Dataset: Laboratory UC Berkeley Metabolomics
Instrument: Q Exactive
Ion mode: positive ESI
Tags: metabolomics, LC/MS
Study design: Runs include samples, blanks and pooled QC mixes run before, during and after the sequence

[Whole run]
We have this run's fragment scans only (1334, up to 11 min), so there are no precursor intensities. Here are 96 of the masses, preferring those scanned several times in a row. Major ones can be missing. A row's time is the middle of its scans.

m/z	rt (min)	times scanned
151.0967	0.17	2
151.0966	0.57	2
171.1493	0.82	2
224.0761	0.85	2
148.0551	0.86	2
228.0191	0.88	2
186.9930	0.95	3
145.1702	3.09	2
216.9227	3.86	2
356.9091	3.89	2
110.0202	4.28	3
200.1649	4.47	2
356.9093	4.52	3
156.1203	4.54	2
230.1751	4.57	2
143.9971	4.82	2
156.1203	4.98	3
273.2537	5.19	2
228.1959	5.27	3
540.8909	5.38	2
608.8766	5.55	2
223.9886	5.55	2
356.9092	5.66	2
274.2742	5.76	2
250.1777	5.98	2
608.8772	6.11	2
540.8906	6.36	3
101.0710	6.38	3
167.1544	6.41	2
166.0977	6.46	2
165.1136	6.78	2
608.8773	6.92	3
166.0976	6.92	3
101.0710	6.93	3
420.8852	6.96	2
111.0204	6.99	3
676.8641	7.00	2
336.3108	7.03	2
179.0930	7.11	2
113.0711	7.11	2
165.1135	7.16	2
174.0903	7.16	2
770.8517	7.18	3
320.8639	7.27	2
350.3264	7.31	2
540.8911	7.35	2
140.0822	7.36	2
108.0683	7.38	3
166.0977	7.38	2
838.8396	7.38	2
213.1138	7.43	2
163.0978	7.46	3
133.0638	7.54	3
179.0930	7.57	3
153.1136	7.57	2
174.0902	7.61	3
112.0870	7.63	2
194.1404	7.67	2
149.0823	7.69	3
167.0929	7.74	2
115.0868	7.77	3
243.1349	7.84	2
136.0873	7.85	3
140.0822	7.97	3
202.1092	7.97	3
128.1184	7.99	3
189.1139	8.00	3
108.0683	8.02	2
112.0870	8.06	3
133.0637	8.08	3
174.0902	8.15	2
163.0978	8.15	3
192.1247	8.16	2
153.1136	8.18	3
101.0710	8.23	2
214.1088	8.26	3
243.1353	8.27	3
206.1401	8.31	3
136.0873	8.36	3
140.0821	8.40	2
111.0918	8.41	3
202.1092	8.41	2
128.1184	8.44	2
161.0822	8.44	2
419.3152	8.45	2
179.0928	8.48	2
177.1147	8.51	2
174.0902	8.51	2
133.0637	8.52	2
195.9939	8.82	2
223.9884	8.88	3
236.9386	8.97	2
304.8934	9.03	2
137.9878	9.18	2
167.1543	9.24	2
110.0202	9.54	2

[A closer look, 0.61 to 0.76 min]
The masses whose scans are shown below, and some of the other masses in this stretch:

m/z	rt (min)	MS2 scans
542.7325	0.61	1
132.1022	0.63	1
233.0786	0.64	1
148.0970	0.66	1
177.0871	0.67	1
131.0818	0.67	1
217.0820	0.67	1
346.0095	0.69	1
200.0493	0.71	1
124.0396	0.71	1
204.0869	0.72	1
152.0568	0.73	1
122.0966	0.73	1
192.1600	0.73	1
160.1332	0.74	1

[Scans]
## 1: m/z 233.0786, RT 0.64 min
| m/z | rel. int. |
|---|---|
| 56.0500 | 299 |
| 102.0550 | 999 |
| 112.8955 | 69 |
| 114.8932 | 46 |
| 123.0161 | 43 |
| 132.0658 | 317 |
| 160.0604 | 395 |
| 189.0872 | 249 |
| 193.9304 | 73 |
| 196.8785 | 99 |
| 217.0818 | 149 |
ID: Fragments with one fitting formula: 132.0658 C5H10NO3+, 102.0550 C4H8NO2+, 56.0500 C3H6N+.

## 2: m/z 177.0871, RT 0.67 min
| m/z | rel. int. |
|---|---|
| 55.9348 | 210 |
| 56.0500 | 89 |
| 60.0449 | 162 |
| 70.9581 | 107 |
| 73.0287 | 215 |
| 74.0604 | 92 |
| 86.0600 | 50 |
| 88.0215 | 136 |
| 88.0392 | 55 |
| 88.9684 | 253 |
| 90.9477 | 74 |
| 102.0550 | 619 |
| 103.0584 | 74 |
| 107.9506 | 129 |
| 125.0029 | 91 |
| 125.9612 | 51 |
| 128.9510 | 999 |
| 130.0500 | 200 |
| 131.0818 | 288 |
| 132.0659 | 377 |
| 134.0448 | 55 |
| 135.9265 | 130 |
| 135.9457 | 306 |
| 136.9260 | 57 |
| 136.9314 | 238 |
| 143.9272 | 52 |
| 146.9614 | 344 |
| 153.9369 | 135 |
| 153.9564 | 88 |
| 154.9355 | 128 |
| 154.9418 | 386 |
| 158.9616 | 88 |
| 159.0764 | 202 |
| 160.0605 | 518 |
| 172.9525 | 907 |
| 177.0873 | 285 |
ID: Tentative composition C6H13N2O4+. Much of the strong signal is not assigned to this ion.

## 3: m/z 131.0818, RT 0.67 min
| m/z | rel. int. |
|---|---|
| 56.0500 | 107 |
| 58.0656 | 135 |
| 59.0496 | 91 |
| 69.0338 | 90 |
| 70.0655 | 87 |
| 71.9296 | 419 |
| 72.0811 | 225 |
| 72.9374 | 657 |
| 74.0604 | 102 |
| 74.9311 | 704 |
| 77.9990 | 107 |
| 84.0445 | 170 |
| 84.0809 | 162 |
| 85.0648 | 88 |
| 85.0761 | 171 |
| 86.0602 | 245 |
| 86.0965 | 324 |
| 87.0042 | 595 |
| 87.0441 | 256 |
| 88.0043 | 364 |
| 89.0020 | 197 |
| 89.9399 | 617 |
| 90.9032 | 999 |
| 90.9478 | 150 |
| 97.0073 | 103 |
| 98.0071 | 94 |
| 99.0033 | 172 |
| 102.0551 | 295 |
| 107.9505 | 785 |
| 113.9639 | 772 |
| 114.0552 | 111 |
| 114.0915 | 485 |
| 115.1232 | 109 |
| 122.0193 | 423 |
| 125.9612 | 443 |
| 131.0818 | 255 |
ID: Tentative composition C5H11N2O2+. Possibly formed in the source. Much of the strong signal is not assigned to this ion.

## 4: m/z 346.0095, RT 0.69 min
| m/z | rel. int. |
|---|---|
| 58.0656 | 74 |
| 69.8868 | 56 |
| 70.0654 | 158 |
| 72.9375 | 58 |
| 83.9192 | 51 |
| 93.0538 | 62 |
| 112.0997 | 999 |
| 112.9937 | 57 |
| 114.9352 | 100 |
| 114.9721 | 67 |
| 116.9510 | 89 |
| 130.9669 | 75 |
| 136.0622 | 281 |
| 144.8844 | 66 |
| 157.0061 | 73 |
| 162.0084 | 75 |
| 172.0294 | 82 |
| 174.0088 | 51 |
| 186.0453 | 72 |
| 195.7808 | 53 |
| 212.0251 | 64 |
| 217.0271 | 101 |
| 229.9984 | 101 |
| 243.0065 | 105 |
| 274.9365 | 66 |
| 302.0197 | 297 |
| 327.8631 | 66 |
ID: Neutral losses: CO2 to 302.0197. Fragments with one fitting formula: 70.0654 C4H8N+, 58.0656 C3H8N+. Often a marker: 70.0654 (proline immonium); isomers are possible.

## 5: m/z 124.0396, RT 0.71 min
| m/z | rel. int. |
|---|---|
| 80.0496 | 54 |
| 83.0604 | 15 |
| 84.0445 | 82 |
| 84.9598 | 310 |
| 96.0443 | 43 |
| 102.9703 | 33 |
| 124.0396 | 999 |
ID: Composition C6H6NO2+; not identified further. This scan alone may not settle the call.

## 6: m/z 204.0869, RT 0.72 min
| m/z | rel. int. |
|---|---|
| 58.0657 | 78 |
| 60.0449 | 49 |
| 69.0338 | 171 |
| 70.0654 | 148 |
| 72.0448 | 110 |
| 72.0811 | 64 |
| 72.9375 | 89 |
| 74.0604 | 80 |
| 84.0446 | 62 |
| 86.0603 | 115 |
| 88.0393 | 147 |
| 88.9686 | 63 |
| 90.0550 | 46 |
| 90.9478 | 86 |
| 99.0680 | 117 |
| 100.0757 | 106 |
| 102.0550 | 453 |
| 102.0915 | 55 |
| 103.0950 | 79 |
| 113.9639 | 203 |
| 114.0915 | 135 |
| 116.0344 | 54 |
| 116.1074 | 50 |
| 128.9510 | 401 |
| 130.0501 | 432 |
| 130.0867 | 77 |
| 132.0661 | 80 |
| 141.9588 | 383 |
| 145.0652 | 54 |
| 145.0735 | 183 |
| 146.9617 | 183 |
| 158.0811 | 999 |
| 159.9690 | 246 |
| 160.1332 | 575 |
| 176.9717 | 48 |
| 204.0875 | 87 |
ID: Tentative composition C8H14NO5+. Estimated probability 0.83.
Assigned peaks:
- m/z 58.0657 C3H8N+
- m/z 60.0449 C2H6NO+
- m/z 69.0338 C4H5O+
- m/z 70.0654 C4H8N+
- m/z 72.0448 C3H6NO+
- m/z 72.0811 C4H10N+
- m/z 74.0604 C3H8NO+
- m/z 84.0446 C4H6NO+
- m/z 86.0603 C4H8NO+
- m/z 88.0393 C3H6NO2+
- m/z 90.0550 C3H8NO2+
- m/z 100.0757 C5H10NO+
- m/z 102.0550 C4H8NO2+
- m/z 102.0915 C5H12NO+
- m/z 114.0915 C6H12NO+ (loss of C2H2O4)
- m/z 116.0344 C4H6NO3+ (loss of C4H8O2)
- m/z 116.1074 C6H14NO+ (loss of C2O4)
- m/z 130.0501 C5H8NO3+ (loss of C3H6O2)
- m/z 130.0867 C6H12NO2+ (loss of C2H2O3)
- m/z 132.0661 C5H10NO3+ (loss of C3H4O2)
- m/z 158.0811 C7H12NO3+ (loss of CH2O2)
- m/z 204.0875 C8H14NO5+ (precursor)

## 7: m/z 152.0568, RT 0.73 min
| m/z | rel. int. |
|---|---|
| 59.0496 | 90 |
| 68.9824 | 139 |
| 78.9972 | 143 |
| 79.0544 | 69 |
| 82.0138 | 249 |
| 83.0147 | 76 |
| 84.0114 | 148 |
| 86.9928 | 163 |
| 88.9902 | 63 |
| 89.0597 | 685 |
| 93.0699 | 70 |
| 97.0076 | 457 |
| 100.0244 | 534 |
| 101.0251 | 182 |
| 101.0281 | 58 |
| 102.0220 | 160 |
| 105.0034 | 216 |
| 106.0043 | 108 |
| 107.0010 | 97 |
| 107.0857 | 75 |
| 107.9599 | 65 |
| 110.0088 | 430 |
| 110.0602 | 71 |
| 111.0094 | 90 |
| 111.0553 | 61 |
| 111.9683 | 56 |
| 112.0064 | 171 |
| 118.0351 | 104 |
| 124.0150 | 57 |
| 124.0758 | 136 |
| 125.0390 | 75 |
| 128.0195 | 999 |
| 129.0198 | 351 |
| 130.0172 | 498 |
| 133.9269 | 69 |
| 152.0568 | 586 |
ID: Composition C5H6N5O+; not identified further. Much of the strong signal is not assigned to this ion.

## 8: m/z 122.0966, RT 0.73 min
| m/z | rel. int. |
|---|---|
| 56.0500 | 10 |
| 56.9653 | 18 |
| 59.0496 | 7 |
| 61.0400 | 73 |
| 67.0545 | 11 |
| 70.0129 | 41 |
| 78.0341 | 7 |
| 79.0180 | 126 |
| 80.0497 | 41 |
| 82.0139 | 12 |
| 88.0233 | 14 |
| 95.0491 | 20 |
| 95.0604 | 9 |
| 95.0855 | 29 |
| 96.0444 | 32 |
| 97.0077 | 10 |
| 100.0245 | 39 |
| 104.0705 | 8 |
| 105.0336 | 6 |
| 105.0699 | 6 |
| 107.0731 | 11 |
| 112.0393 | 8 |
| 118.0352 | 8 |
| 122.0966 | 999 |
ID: Tentative composition C8H12N+. This scan alone may not settle the call.

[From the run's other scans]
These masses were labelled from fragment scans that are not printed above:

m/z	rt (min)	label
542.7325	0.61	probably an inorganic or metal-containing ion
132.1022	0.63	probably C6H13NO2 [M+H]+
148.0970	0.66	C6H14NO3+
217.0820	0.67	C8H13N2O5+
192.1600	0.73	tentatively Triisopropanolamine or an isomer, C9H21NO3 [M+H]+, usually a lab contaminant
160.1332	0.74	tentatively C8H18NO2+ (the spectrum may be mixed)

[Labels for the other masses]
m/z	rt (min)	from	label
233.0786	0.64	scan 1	unknown
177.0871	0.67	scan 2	tentatively C6H13N2O4+ (the spectrum may be mixed)
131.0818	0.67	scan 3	tentatively C5H11N2O2+ (the spectrum may be mixed)
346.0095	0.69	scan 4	unknown
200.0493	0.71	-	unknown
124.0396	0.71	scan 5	probably C6H6NO2+
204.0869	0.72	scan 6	tentatively C8H14NO5+
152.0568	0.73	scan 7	probably C5H6N5O+ (the spectrum may be mixed)
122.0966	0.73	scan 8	tentatively C8H12N+